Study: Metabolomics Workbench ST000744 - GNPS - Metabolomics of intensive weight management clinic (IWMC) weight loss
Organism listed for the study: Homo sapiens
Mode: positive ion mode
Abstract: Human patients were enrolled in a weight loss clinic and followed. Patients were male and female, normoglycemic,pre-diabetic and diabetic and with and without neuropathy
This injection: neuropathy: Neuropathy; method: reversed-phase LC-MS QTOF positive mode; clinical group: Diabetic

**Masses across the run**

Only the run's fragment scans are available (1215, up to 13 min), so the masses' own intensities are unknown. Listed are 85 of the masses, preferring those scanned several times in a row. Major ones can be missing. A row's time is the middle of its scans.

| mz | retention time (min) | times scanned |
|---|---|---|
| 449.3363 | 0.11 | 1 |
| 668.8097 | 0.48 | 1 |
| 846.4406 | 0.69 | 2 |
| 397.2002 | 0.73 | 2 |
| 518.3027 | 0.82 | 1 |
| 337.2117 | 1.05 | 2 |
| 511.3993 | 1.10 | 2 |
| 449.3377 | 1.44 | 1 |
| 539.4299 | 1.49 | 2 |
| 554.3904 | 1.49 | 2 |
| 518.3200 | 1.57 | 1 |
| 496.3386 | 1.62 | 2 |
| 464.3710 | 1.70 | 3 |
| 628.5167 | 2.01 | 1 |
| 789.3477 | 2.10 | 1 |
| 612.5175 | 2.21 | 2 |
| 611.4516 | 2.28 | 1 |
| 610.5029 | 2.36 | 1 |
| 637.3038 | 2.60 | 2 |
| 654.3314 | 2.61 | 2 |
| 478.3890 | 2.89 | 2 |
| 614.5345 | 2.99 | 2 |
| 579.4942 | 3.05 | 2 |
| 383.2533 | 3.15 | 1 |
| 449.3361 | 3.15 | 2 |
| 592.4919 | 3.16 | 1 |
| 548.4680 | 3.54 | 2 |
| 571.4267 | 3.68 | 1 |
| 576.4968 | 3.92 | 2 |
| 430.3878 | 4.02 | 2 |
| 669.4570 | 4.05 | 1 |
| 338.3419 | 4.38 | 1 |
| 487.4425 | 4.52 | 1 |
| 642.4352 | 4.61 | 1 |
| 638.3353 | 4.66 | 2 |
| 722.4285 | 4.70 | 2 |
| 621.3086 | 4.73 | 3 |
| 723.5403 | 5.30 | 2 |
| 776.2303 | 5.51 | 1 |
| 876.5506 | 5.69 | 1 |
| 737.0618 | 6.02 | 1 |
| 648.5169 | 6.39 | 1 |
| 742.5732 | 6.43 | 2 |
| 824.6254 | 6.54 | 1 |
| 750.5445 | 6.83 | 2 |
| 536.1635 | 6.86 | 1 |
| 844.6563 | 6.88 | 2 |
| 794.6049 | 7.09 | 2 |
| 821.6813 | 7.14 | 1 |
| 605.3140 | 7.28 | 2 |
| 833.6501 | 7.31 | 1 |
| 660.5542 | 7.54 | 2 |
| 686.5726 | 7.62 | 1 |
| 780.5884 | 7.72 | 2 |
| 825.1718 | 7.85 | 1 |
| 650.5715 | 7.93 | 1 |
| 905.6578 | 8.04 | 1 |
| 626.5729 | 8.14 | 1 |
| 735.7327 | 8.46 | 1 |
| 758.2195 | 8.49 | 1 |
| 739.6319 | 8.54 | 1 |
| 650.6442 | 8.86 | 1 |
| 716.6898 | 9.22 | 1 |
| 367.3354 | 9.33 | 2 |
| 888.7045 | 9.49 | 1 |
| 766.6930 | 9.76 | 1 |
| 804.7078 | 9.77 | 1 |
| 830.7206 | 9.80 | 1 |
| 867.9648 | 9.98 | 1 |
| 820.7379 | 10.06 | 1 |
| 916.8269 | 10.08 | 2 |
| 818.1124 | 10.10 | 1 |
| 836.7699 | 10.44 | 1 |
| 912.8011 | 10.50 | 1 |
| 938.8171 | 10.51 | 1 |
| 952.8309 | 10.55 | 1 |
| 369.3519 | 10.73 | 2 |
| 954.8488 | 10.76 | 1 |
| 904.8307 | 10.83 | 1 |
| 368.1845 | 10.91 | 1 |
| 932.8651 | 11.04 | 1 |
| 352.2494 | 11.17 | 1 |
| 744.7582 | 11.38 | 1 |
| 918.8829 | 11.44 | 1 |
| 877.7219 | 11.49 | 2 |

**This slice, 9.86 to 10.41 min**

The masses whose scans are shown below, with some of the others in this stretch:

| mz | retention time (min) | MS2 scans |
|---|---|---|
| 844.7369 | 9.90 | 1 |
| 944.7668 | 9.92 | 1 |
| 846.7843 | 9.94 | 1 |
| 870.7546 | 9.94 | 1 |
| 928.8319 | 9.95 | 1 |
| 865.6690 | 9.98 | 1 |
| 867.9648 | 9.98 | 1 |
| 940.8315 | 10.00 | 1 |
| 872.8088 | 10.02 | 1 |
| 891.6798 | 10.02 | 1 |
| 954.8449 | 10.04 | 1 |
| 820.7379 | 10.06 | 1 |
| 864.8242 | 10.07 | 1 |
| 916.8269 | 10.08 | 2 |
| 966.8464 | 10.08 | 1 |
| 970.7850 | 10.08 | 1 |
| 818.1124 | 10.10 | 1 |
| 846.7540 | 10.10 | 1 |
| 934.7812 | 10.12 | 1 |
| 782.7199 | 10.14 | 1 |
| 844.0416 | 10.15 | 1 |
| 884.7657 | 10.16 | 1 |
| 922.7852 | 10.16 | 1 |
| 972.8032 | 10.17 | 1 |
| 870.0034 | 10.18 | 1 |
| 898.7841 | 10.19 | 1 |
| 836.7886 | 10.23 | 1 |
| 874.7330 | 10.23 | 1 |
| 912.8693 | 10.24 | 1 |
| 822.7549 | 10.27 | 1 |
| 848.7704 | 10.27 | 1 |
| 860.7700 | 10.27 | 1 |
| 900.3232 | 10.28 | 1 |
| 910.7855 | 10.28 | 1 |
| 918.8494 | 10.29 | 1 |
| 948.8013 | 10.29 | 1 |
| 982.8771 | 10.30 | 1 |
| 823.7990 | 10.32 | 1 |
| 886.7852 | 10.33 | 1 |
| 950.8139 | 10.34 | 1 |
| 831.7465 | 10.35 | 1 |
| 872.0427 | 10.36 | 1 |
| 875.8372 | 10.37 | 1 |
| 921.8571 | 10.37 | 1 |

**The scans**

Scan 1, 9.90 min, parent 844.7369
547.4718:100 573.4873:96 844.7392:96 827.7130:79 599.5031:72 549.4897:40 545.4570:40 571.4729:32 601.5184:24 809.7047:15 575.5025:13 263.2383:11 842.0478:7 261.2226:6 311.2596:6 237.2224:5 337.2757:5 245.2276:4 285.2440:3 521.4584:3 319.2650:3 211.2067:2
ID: Level 3: TG 50:4 | C53H94O6 | [M+NH4]+. Sum composition; the individual chains are not resolved.

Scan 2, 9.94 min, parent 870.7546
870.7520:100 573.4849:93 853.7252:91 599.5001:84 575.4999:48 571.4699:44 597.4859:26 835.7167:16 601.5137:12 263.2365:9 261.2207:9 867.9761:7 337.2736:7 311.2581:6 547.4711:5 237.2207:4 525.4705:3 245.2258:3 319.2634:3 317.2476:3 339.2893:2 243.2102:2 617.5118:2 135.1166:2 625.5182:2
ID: Level 3: TG 52:5 | C55H96O6 | [M+NH4]+.

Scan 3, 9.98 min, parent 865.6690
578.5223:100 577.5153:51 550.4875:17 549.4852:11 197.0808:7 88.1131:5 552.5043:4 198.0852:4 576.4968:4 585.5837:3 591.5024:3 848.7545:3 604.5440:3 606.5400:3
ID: Elutes with scan 1, and the two masses fit one molecule, C53H94O6, as [M+NH4]+ there and [M+K]+ here. So this ion is probably C53H94KO6+.

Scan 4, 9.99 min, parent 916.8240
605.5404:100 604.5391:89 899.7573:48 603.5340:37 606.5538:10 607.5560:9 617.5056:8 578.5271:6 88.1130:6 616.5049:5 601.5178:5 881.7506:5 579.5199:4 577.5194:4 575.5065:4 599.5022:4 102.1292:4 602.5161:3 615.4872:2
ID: Best ion formula, uncertain: C58H108NO6+. The selected precursor is its M+2 isotope peak. (p = 0.78)

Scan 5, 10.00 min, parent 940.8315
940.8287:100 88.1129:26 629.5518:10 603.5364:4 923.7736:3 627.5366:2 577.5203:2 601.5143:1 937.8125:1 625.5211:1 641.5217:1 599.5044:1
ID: Best ion formula, uncertain: C60H110NO6+. (p = 0.74)

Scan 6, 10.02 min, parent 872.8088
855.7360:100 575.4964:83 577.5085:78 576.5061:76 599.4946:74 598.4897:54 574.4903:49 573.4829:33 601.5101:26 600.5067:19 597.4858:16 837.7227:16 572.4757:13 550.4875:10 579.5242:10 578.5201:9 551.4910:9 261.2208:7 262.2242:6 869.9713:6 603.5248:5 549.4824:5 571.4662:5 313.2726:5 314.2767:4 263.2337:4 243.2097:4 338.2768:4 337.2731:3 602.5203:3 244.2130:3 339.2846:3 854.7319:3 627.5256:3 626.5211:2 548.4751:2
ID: Best ion formula, uncertain: C56H106NO5+. This ion alone may not settle the call.

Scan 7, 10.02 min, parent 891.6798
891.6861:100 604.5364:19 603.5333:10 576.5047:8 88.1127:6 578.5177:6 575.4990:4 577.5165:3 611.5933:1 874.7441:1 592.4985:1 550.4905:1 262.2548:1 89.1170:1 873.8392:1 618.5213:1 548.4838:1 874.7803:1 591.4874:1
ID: Appears at about the same time as scan 2, and together they fit one molecule, C55H96O6, as [M+NH4]+ there and [M+K]+ here. The ion is then C55H96KO6+.

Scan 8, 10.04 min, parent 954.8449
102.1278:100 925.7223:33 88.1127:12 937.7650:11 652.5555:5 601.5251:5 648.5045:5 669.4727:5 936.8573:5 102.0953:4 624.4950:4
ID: Best ion formula, uncertain: C61H112NO6+. A better scan would help confirm this. (p = 0.75)

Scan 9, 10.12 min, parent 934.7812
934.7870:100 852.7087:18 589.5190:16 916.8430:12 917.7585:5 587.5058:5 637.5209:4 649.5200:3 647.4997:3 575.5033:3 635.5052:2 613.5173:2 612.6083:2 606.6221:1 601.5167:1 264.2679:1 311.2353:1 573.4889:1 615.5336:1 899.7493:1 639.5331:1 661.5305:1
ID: Ion formula C60H104NO6+; adduct and structure open. (p = 0.99) Likely class: Glycerolipids.

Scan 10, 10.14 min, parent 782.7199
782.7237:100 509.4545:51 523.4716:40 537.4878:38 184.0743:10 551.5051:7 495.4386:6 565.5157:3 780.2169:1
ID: Ion formula C48H96NO6+; adduct and structure open. (p = 1.00) Likely class: Glycerolipids.

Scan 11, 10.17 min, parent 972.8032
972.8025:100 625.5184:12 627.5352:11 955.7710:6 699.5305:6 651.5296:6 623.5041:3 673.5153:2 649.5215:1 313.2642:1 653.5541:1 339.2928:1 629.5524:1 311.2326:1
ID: Level 3: TG 60:10 | C63H102O6 | [M+NH4]+. Sum composition; the individual chains are not resolved.

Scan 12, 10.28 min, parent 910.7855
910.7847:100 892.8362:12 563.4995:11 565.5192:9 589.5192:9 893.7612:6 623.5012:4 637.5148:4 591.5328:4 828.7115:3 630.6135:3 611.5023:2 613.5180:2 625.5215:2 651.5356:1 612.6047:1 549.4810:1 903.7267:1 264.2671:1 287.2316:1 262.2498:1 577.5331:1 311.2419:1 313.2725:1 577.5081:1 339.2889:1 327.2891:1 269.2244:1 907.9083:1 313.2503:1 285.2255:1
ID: Losses from the precursor: NH3 to 893.7612. Ion formula C58H104NO6+; adduct and structure open. (p = 0.99) Likely class: Glycerolipids.

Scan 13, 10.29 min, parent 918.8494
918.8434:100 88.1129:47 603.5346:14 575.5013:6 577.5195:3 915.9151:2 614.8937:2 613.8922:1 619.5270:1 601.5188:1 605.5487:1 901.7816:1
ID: Best ion formula, uncertain: C58H112NO6+. (p = 0.85)

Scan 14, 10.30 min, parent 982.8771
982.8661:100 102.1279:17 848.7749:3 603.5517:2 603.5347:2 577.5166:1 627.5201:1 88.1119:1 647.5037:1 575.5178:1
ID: Best ion formula, uncertain: C63H116NO6+. A better scan would help confirm this. (p = 0.79)

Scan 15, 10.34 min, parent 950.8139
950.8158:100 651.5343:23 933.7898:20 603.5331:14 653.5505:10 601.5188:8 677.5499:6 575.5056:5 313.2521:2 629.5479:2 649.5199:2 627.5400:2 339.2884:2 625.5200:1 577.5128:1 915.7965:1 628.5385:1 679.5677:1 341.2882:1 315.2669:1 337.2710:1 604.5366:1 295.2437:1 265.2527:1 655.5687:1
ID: Ion formula C61H108NO6+; adduct and structure open. (p = 1.00) Likely class: Glycerolipids.

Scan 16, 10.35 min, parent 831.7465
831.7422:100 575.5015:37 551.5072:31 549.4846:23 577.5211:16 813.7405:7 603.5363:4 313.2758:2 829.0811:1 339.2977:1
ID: Likely formula C53H98O6 ([M+H]+, ion C53H99O6+). (p = 0.98) Likely class: Glycerolipids.

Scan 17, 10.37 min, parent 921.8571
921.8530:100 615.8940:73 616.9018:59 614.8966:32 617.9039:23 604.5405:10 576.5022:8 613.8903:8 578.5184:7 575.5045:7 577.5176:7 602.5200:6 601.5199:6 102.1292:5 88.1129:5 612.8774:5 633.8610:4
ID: Best ion formula, uncertain: C57H113N2O6+. This ion alone may not settle the call.

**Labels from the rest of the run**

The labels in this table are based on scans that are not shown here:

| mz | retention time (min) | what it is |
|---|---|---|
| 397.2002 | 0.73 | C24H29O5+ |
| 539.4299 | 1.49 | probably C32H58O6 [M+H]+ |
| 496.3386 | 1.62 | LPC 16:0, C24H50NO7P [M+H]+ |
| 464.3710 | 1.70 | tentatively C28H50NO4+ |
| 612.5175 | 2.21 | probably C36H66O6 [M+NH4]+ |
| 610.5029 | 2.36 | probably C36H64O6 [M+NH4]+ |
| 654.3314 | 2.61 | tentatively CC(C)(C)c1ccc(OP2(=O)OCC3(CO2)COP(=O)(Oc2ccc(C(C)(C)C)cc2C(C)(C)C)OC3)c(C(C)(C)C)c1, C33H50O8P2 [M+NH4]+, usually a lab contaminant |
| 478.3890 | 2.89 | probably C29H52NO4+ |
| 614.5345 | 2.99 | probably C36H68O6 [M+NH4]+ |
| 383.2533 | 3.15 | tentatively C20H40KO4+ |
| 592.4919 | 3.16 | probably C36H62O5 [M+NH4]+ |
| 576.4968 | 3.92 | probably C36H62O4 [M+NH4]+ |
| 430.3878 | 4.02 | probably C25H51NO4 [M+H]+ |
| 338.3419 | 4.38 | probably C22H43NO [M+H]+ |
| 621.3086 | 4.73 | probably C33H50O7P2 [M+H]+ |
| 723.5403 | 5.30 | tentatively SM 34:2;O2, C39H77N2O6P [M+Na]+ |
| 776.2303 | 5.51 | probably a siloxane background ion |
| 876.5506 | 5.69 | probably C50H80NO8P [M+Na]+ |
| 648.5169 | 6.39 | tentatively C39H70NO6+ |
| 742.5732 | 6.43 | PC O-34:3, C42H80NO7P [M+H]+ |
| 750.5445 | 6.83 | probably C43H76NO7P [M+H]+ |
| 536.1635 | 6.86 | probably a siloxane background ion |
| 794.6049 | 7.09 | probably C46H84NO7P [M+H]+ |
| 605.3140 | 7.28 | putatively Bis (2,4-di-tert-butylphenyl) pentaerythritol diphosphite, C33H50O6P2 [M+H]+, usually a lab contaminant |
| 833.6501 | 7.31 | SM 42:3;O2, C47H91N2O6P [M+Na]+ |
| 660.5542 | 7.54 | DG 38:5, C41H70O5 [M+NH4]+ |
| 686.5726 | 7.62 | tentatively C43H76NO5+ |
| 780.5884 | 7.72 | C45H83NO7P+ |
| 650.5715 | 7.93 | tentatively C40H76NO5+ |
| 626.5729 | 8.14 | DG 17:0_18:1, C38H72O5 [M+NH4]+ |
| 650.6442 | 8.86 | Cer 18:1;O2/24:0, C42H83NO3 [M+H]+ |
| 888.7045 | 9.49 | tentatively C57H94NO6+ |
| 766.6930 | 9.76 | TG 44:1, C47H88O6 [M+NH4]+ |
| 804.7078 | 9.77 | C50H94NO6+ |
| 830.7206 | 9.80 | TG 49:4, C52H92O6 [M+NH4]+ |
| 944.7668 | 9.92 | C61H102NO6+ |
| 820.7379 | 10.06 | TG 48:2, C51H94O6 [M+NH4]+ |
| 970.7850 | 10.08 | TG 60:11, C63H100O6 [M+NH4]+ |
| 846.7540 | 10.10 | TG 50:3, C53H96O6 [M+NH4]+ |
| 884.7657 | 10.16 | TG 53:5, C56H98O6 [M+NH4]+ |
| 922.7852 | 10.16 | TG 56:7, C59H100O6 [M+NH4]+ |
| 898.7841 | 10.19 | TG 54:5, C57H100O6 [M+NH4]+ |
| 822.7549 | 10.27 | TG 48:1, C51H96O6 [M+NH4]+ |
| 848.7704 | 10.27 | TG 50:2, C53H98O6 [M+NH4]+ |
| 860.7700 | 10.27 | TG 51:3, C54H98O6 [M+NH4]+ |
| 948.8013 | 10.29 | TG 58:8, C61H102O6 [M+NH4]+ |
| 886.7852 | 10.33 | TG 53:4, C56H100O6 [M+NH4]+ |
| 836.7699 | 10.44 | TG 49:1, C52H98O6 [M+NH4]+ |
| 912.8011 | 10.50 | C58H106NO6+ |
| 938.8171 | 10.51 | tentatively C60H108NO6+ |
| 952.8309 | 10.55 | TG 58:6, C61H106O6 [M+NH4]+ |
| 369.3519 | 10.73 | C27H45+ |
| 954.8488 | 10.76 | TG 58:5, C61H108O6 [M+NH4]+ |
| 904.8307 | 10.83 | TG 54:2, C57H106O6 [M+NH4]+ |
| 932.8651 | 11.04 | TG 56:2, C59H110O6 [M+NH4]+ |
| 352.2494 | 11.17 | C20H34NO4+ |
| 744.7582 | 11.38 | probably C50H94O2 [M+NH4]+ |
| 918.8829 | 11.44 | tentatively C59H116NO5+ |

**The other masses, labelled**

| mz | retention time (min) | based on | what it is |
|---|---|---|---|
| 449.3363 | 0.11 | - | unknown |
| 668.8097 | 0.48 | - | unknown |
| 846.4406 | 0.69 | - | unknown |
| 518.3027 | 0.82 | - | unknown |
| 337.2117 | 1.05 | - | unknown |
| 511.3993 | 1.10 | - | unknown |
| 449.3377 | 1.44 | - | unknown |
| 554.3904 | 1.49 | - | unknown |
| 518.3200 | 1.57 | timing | probably [M+Na]+ of the molecule that gives 496.3386 (LPC 16:0) |
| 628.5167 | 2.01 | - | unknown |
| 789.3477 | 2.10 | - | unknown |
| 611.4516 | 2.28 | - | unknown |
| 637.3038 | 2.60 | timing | probably [M+H]+ of the molecule that gives 654.3314 (C33H50O8P2), usually a lab contaminant |
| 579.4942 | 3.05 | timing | probably [M+H-H2O]+ of the molecule that gives 614.5345 (C36H68O6) |
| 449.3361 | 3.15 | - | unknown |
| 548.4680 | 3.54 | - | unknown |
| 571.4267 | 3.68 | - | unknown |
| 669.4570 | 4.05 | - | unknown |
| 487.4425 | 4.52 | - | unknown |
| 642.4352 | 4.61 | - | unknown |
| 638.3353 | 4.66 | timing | probably [M+NH4]+ of the molecule that gives 621.3086 (C33H50O7P2) |
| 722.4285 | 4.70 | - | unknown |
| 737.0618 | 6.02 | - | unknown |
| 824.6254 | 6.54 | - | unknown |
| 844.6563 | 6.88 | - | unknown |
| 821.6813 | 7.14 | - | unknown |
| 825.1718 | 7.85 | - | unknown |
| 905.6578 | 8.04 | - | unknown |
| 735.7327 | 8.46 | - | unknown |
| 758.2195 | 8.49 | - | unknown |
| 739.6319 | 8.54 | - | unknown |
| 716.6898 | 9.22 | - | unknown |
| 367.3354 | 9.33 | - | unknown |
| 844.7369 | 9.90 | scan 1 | TG 50:4, C53H94O6 [M+NH4]+ |
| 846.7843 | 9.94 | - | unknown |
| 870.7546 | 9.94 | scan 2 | TG 52:5, C55H96O6 [M+NH4]+ |
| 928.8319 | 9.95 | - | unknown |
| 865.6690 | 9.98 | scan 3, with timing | probably [M+K]+ of the molecule that gives 844.7369 (TG 50:4) |
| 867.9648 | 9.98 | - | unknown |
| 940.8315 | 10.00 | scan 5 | tentatively C60H110NO6+ |
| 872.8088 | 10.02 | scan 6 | tentatively C56H106NO5+ |
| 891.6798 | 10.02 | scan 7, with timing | probably [M+K]+ of the molecule that gives 870.7546 (TG 52:5) |
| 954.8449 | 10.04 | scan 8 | tentatively C61H112NO6+ |
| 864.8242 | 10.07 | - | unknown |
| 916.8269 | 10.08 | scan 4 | perhaps an isotope peak of C58H108NO6+ |
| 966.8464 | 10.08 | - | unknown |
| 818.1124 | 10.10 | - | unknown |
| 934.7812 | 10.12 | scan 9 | C60H104NO6+ |
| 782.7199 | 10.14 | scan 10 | C48H96NO6+ |
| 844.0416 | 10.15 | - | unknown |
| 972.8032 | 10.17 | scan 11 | TG 60:10, C63H102O6 [M+NH4]+ |
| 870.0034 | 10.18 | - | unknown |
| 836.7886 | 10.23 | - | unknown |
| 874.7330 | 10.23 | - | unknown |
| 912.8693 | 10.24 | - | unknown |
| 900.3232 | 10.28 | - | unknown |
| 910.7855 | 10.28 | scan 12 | C58H104NO6+ |
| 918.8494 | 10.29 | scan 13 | tentatively C58H112NO6+ |
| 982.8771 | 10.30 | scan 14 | tentatively C63H116NO6+ |
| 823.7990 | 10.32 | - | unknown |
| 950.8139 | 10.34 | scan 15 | C61H108NO6+ |
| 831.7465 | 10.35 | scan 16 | probably C53H98O6 [M+H]+ |
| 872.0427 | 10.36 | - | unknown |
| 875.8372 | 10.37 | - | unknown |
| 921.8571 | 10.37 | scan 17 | tentatively C57H113N2O6+ |
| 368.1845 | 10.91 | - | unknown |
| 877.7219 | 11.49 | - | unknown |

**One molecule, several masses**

- At 1.62 min, 2 masses probably come from one molecule, LPC 16:0 (C24H50NO7P): 496.3386 [M+H]+ and 518.3200 [M+Na]+.
- At 2.61 min, 2 masses probably come from one molecule, tentatively CC(C)(C)c1ccc(OP2(=O)OCC3(CO2)COP(=O)(Oc2ccc(C(C)(C)C)cc2C(C)(C)C)OC3)c(C(C)(C)C)c1 (C33H50O8P2), usually a lab contaminant: 654.3314 [M+NH4]+ and 637.3038 [M+H]+.
- At 2.99 min, 2 masses probably come from one molecule, C36H68O6: 614.5345 [M+NH4]+ and 579.4942 [M+H-H2O]+.
- At 4.73 min, 2 masses probably come from one molecule, C33H50O7P2: 621.3086 [M+H]+ and 638.3353 [M+NH4]+.
- At 9.90 min, 2 masses probably come from one molecule, TG 50:4 (C53H94O6): 844.7369 [M+NH4]+ and 865.6690 [M+K]+.
- At 9.94 min, 2 masses probably come from one molecule, TG 52:5 (C55H96O6): 870.7546 [M+NH4]+ and 891.6798 [M+K]+.